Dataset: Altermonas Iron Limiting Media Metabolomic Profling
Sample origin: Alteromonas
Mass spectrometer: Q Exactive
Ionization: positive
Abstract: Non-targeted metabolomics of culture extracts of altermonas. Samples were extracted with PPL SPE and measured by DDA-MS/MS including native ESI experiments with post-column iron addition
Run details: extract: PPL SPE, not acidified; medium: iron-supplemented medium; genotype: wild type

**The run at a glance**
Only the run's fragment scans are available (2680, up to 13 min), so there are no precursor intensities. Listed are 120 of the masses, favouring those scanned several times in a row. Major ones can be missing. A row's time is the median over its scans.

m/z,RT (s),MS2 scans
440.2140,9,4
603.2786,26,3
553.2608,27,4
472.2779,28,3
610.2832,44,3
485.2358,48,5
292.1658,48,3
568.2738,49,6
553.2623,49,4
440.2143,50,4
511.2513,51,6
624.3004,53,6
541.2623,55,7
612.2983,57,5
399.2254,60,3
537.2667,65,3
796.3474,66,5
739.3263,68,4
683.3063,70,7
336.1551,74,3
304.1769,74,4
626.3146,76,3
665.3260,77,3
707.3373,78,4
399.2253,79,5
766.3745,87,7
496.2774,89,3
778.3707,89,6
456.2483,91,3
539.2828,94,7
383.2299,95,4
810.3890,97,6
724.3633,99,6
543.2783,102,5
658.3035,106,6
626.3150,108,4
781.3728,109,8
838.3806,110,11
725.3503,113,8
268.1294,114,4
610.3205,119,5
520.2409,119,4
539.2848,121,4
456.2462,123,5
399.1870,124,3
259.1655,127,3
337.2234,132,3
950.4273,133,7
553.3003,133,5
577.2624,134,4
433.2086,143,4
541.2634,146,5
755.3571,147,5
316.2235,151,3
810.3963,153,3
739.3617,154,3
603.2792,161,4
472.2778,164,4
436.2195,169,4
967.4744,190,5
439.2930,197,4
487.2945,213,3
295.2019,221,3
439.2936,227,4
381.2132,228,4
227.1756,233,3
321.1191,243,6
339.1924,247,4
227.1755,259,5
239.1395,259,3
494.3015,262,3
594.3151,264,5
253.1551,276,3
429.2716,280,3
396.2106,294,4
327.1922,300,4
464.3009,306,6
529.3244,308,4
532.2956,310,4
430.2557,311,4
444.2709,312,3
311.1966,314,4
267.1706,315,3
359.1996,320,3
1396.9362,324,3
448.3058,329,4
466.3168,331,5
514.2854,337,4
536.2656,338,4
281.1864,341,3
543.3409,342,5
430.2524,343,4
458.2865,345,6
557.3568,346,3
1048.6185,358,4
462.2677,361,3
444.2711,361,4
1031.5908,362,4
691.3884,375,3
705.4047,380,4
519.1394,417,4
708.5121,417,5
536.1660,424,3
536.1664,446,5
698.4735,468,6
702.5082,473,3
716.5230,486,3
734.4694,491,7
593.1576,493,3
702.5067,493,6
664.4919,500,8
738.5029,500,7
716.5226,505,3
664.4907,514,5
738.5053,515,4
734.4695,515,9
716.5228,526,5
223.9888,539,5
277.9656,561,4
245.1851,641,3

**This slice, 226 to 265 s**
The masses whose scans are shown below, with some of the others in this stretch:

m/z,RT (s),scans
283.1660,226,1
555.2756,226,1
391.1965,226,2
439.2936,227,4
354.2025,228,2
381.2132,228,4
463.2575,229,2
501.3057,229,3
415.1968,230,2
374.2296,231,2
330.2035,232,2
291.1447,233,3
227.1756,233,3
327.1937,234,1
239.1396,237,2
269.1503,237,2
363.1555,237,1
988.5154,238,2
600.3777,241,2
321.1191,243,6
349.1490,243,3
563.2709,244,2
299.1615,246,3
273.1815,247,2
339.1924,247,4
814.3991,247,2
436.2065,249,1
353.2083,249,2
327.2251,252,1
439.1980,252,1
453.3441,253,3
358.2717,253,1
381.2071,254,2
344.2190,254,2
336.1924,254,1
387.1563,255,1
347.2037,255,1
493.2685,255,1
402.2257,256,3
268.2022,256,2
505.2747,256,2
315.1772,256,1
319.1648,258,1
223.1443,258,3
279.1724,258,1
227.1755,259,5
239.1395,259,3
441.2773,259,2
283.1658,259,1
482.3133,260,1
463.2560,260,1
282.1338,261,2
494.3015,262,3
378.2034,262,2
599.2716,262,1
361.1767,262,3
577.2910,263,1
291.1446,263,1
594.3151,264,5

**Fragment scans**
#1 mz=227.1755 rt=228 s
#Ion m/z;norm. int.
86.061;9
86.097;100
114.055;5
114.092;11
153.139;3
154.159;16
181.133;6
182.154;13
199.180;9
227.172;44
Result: C12H23N2O2+; most likely C12H22N2O2 as [M+H]+. No structure assigned. (p = 0.76). Likely class: Carboxylic acids and derivatives.
Structure candidates for C12H22N2O2 [M+H]+, most likely first:
  Cyclo(L-leucyl-leucyl), CC(C)CC1NC(=O)C(CC(C)C)NC1=O, p=0.42
  Cyclo-(Leu-Ile), CCC(C)C1N=C(O)C(CC(C)C)N=C1O, p=0.10
  cyclo(L-isoleucyl-isoleucyl), CCC(C)C1NC(=O)C(C(C)CC)NC1=O, p=0.06
  something else, p=0.42
Assigned peaks:
  86.061: C4H8NO+ (C8H15NO lost)
  86.097: C5H12N+ (C7H11NO2 lost)
  114.055: C5H8NO2+ (C7H15N lost)
  114.092: C6H12NO+ (C6H11NO lost)
  154.159: C10H20N+ (C2H3NO2 lost)
  181.133: C10H17N2O+ (C2H6O lost)
  182.154: C11H20NO+ (CH3NO lost)
  199.180: C11H23N2O+ (CO lost)

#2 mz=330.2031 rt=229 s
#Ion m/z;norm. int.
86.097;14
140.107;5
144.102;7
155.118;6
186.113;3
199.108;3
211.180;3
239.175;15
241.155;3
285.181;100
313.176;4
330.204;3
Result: Best ion formula, uncertain: C15H28N3O5+. A better scan would help confirm this. (p = 0.71).
Assigned peaks:
  86.097: C5H12N+
  140.107: C8H14NO+ (C7H14N2O4 lost)
  144.102: C7H14NO2+ (C8H14N2O3 lost)
  155.118: C8H15N2O+ (C7H13NO4 lost)
  239.175: C13H23N2O2+ (C2H5NO3 lost)
  285.181: C14H25N2O4+ (CH3NO lost)
  330.204: C15H28N3O5+ precursor

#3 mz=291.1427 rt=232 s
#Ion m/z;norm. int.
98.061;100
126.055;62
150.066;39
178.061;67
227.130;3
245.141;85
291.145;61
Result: C14H19N4O3+; most likely C14H18N4O3 as [M+H]+. No structure assigned. (p = 0.75).
Assigned peaks:
  98.061: C5H8NO+ (C9H11N3O2 lost)
  126.055: C6H8NO2+ (C8H11N3O lost)
  150.066: C7H8N3O+ (C7H11NO2 lost)
  178.061: C8H8N3O2+ (C6H11NO lost)
  245.141: C13H17N4O+ (CH2O2 lost)
  291.145: C14H19N4O3+ precursor

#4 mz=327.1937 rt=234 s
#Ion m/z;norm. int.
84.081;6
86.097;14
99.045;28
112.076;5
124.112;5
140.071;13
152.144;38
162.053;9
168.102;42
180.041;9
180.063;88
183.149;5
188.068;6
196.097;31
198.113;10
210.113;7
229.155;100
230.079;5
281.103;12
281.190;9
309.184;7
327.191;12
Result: Best ion formula, uncertain: C16H27N2O5+. (p = 0.69).
Assigned peaks:
  84.081: C5H10N+
  86.097: C5H12N+
  99.045: C5H7O2+
  112.076: C6H10NO+
  124.112: C8H14N+
  140.071: C7H10NO2+ (C9H17NO3 lost)
  152.144: C10H18N+ (C6H9NO5 lost)
  168.102: C9H14NO2+ (C7H13NO3 lost)
  183.149: C10H19N2O+ (C6H8O4 lost)
  196.097: C10H14NO3+ (C6H13NO2 lost)
  198.113: C10H16NO3+ (C6H11NO2 lost)
  210.113: C11H16NO3+ (C5H11NO2 lost)
  229.155: C11H21N2O3+ (C5H6O2 lost)
  327.191: C16H27N2O5+ precursor

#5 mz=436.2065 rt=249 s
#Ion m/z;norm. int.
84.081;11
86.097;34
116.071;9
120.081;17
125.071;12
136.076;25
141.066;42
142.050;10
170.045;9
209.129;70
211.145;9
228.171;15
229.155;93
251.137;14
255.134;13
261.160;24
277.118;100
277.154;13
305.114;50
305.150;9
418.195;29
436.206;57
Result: Precursor loses H2O to 418.195. Small ions: 142.050 C6H8NO3+, 141.066 C6H9N2O2+, 136.076 C8H10NO+, 125.071 C6H9N2O+, 120.081 C8H10N+, 116.071 C5H10NO2+, 86.097 C5H12N+, 84.081 C5H10N+. Tentative formulas, best first: C21H30N3O7+ 0.20.

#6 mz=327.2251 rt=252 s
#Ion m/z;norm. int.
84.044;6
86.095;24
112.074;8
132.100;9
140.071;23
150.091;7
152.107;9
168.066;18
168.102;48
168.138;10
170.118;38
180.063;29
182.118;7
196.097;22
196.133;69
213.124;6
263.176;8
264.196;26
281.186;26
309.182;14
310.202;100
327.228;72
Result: Not annotated.

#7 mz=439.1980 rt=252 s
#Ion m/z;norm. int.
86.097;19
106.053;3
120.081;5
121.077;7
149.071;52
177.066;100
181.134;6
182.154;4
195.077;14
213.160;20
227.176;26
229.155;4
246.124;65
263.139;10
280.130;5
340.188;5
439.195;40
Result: Tentative formulas, best first: C23H27N4O5+ 0.87. The first would be C23H26N4O5 as [M+H]+. Assuming C23H27N4O5+: peaks explained: 280.130 C13H18N3O4+, 263.139 C14H19N2O3+, 246.124 C13H16N3O2+, 213.160 C11H21N2O2+, 195.077 C9H11N2O3+, 181.134 C10H17N2O+, 177.066 C9H9N2O2+, 149.071 C8H9N2O+, 121.077 C7H9N2+, 120.081 C8H10N+, 86.097 C5H12N+.

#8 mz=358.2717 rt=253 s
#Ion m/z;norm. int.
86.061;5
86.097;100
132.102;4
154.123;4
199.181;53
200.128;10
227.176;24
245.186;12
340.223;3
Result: C18H36N3O4+; most likely C18H35N3O4 as [M+H]+. No structure assigned. (p = 0.97).
Structure candidates for C18H35N3O4 [M+H]+, most likely first:
  Leu-leu-leu, CC(C)CC(N)C(=O)NC(CC(C)C)C(=O)NC(CC(C)C)C(=O)O, p=0.15
  Ile-Ile-Ile, CCC(C)C(N)C(=O)NC(C(=O)NC(C(=O)O)C(C)CC)C(C)CC, p=0.04
  something else, p=0.81
Assigned peaks:
  86.061: C4H8NO+
  86.097: C5H12N+
  132.102: C6H14NO2+
  199.181: C11H23N2O+ (C7H13NO3 lost)
  200.128: C10H18NO3+ (C8H18N2O lost)
  227.176: C12H23N2O2+ (C6H13NO2 lost)
  245.186: C12H25N2O3+ (C6H11NO lost)

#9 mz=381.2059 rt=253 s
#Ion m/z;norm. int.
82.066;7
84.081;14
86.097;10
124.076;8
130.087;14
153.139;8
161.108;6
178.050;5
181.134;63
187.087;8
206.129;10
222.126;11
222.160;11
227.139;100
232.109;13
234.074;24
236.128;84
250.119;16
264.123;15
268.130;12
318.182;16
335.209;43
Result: Small ions: 161.108 C10H13N2+, 153.139 C9H17N2+, 130.087 C6H12NO2+, 124.076 C7H10NO+, 86.097 C5H12N+, 84.081 C5H10N+, 82.066 C5H8N+.

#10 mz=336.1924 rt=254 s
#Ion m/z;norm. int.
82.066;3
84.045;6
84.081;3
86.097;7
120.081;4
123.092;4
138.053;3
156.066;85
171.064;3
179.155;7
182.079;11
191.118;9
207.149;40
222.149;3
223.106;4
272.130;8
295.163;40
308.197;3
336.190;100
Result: Best ion formula, uncertain: C17H26N3O4+. This ion alone may not settle the call. (p = 0.78).
Assigned peaks:
  84.045: C4H6NO+
  86.097: C5H12N+
  120.081: C8H10N+
  123.092: C7H11N2+
  156.066: C7H10NO3+ (C10H16N2O lost)
  179.155: C11H19N2+ (C6H7NO4 lost)
  191.118: C11H15N2O+ (C6H11NO3 lost)
  207.149: C12H19N2O+ (C5H7NO3 lost)
  336.190: C17H26N3O4+ precursor

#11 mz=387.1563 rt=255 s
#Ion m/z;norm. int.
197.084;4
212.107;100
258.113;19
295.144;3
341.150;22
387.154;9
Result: C20H23N2O6+; most likely C20H22N2O6 as [M+H]+. No structure assigned. (p = 0.79).
Structure candidates for C20H22N2O6 [M+H]+, most likely first:
  Cc1ccc(C(=O)c2ccc(CC(=O)NC(CCC(=O)O)C(=O)O)n2C)cc1, p=0.45
  something else, p=0.55
Assigned peaks:
  212.107: C14H14NO+ (C6H9NO5 lost)
  258.113: C15H16NO3+ (C5H7NO3 lost)
  341.150: C19H21N2O4+ (CH2O2 lost)
  387.154: C20H23N2O6+ precursor

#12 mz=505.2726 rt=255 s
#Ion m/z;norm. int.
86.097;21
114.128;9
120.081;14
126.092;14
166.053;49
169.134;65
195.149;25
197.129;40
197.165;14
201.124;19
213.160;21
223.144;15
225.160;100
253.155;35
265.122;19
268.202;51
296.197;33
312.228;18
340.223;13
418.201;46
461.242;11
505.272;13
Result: Small ions: 169.134 C9H17N2O+, 126.092 C7H12NO+, 120.081 C8H10N+, 114.128 C7H16N+, 86.097 C5H12N+.

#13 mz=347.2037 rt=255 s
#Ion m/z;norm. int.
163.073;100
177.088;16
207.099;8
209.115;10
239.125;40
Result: [M+H]+ of C13H26N6O5; best candidate, uncertain: COCNc1nc(N(COC)COC)nc(N(COC)COC)n1. (p = 0.69). Likely class: Triazines.
Structure candidates for C13H26N6O5 [M+H]+, most likely first:
  COCNc1nc(N(COC)COC)nc(N(COC)COC)n1, p=0.69
  something else, p=0.31
Assigned peaks:
  163.073: C6H7N6+
  177.088: C7H9N6+

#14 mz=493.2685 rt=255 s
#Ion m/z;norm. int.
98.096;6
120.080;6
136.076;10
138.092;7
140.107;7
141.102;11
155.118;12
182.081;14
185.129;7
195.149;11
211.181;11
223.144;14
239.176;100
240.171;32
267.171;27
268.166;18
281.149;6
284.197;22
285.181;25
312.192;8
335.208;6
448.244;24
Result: Best ion formula, uncertain: C24H37N4O7+. A better scan would help confirm this. (p = 0.70).
Assigned peaks:
  136.076: C8H10NO+
  138.092: C8H12NO+
  140.107: C8H14NO+
  141.102: C7H13N2O+
  155.118: C8H15N2O+
  182.081: C9H12NO3+
  185.129: C9H17N2O2+
  195.149: C11H19N2O+
  211.181: C12H23N2O+
  223.144: C12H19N2O2+
  239.176: C13H23N2O2+
  240.171: C12H22N3O2+
  267.171: C14H23N2O3+
  268.166: C13H22N3O3+
  281.149: C14H21N2O4+
  284.197: C14H26N3O3+
  285.181: C14H25N2O4+
  312.192: C15H26N3O4+ (C9H11NO3 lost)
  335.208: C17H27N4O3+ (C7H10O4 lost)
  448.244: C23H34N3O6+ (CH3NO lost)

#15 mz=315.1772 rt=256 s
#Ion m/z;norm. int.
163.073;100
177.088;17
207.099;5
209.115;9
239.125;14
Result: Not annotated.

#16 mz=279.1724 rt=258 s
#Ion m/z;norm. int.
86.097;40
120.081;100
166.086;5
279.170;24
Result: Small ions: 120.081 C8H10N+, 86.097 C5H12N+.

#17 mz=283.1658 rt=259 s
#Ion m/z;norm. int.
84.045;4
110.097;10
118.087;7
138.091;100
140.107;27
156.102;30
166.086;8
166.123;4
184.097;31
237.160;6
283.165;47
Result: C14H23N2O4+; most likely C14H22N2O4 as [M+H]+. No structure assigned. A better scan would help confirm this. (p = 0.71).
Assigned peaks:
  84.045: C4H6NO+ (C10H17NO3 lost)
  110.097: C7H12N+ (C7H11NO4 lost)
  118.087: C5H12NO2+ (C9H11NO2 lost)
  138.091: C8H12NO+ (C6H11NO3 lost)
  140.107: C8H14NO+ (C6H9NO3 lost)
  156.102: C8H14NO2+ (C6H9NO2 lost)
  166.086: C9H12NO2+ (C5H11NO2 lost)
  166.123: C10H16NO+ (C4H7NO3 lost)
  184.097: C9H14NO3+ (C5H9NO lost)
  237.160: C13H21N2O2+ (CH2O2 lost)
  283.165: C14H23N2O4+ precursor

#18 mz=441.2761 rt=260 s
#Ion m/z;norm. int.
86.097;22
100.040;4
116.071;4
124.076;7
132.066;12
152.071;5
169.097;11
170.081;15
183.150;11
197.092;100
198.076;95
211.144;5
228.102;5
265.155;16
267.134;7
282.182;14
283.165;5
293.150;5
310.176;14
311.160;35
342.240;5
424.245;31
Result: Small ions: 170.081 C8H12NO3+, 169.097 C8H13N2O2+, 152.071 C8H10NO2+, 132.066 C5H10NO3+, 124.076 C7H10NO+, 86.097 C5H12N+.

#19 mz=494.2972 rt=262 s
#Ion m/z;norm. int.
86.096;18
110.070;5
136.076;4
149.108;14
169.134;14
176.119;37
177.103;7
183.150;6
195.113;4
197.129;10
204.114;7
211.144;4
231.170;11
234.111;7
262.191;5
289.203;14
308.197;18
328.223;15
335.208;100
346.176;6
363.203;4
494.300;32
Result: Best ion formula, uncertain: C23H44NO10+. This spectrum alone may not be enough to confirm it.

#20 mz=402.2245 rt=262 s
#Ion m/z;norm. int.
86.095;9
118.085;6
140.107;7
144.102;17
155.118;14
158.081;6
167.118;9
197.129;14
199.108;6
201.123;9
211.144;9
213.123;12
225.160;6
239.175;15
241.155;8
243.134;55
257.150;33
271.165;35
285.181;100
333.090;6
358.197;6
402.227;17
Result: Tentative formulas, best first: C18H32N3O7+ 0.60. The first would be C18H31N3O7 as [M+H]+. Assuming C18H32N3O7+: assigned ions: 358.197 C16H28N3O6+, 285.181 C14H25N2O4+, 271.165 C13H23N2O4+, 257.150 C12H21N2O4+, 243.134 C11H19N2O4+, 241.155 C12H21N2O3+, 239.175 C13H23N2O2+, 225.160 C12H21N2O2+, 213.123 C10H17N2O3+, 211.144 C11H19N2O2+, 201.123 C9H17N2O3+, 199.108 C9H15N2O3+, 197.129 C10H17N2O2+, 167.118 C9H15N2O+, 158.081 C7H12NO3+, 155.118 C8H15N2O+, 144.102 C7H14NO2+, 140.107 C8H14NO+.

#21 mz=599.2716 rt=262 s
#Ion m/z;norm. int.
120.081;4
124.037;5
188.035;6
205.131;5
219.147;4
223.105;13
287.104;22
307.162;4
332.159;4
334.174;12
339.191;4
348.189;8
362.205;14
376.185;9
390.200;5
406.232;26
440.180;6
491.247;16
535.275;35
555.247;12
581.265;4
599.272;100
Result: Best ion formula, uncertain: C28H40N4NaO9+. This ion alone may not settle the call. (p = 0.89).
Assigned peaks:
  120.081: C8H10N+
  124.037: C4H7NNaO2+
  188.035: C10H6NO3+
  205.131: C10H18N2NaO+
  219.147: C11H20N2NaO+
  223.105: C9H16N2NaO3+
  332.159: C15H23N3NaO4+
  334.174: C15H25N3NaO4+
  339.191: C17H27N2O5+
  348.189: C16H27N3NaO4+
  362.205: C17H29N3NaO4+
  376.185: C17H27N3NaO5+
  390.200: C18H29N3NaO5+
  406.232: C19H33N3NaO5+ (C9H7NO4 lost)
  440.180: C21H27N3NaO6+ (C7H13NO3 lost)
  491.247: C22H36N4NaO7+ (C6H4O2 lost)
  599.272: C28H40N4NaO9+ precursor

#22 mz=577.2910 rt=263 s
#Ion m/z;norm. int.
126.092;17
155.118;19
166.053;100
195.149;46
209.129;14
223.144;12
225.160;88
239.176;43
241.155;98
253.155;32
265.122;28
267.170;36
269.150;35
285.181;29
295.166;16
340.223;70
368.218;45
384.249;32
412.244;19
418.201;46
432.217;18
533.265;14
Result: Small ions: 155.118 C8H15N2O+, 126.092 C7H12NO+.

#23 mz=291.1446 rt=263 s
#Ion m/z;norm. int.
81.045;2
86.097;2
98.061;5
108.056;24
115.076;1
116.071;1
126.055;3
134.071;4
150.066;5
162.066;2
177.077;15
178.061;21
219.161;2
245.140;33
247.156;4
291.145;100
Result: C14H19N4O3+; most likely C14H18N4O3 as [M+H]+. No structure assigned. (p = 0.71).
Assigned peaks:
  81.045: C4H5N2+
  86.097: C5H12N+
  98.061: C5H8NO+ (C9H11N3O2 lost)
  108.056: C5H6N3+ (C9H13NO3 lost)
  126.055: C6H8NO2+ (C8H11N3O lost)
  134.071: C7H8N3+ (C7H11NO3 lost)
  150.066: C7H8N3O+ (C7H11NO2 lost)
  162.066: C8H8N3O+ (C6H11NO2 lost)
  177.077: C8H9N4O+ (C6H10O2 lost)
  178.061: C8H8N3O2+ (C6H11NO lost)
  219.161: C12H19N4+ (C2O3 lost)
  245.140: C13H17N4O+ (CH2O2 lost)
  247.156: C13H19N4O+ (CO2 lost)
  291.145: C14H19N4O3+ precursor

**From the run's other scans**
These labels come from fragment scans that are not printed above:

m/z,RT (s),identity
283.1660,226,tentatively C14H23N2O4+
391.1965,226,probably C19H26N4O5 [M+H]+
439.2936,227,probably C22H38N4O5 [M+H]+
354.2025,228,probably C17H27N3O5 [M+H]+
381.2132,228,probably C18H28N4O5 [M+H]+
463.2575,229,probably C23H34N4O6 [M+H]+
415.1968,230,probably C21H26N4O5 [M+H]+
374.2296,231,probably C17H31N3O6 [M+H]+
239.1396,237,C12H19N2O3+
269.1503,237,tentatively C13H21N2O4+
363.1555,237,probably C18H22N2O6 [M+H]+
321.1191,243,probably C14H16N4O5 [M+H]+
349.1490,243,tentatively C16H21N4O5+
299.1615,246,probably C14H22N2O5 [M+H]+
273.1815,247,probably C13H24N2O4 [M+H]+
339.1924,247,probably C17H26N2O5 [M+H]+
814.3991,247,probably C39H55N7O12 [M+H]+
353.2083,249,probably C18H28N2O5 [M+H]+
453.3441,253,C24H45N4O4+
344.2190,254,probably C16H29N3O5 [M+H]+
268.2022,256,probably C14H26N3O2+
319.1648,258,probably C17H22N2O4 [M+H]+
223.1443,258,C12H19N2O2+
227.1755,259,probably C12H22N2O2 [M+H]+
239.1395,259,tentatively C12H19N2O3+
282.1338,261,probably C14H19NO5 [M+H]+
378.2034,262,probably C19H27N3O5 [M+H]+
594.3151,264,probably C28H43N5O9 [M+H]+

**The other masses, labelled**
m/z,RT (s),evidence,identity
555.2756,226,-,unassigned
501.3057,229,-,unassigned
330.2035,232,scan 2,tentatively C15H28N3O5+
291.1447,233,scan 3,probably C14H18N4O3 [M+H]+
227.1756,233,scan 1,probably C12H22N2O2 [M+H]+
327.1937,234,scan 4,tentatively C16H27N2O5+
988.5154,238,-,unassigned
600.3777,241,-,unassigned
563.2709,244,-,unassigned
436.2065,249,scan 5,unassigned
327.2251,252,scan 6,unassigned
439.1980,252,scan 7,unassigned
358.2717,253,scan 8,probably C18H35N3O4 [M+H]+
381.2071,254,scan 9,unassigned
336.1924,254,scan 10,tentatively C17H26N3O4+
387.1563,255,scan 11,probably C20H22N2O6 [M+H]+
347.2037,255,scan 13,"tentatively COCNc1nc(N(COC)COC)nc(N(COC)COC)n1, C13H26N6O5 [M+H]+, usually a lab contaminant"
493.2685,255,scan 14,tentatively C24H37N4O7+
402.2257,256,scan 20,unassigned
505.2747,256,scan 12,unassigned
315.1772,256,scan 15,unassigned
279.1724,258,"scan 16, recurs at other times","unassigned (perhaps background, or a peak's tail)"
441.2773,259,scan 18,unassigned
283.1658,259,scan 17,probably C14H22N2O4 [M+H]+
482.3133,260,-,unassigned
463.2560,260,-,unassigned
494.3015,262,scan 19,tentatively C23H44NO10+
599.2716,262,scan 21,tentatively C28H40N4NaO9+
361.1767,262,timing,probably [M+H-NH3]+ of the molecule that gives 378.2034 (C19H27N3O5)
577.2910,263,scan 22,unassigned
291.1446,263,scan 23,probably C14H18N4O3 [M+H]+

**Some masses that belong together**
- At 262 s, 2 masses probably come from one molecule, C19H27N3O5: 378.2034 [M+H]+ and 361.1767 [M+H-NH3]+.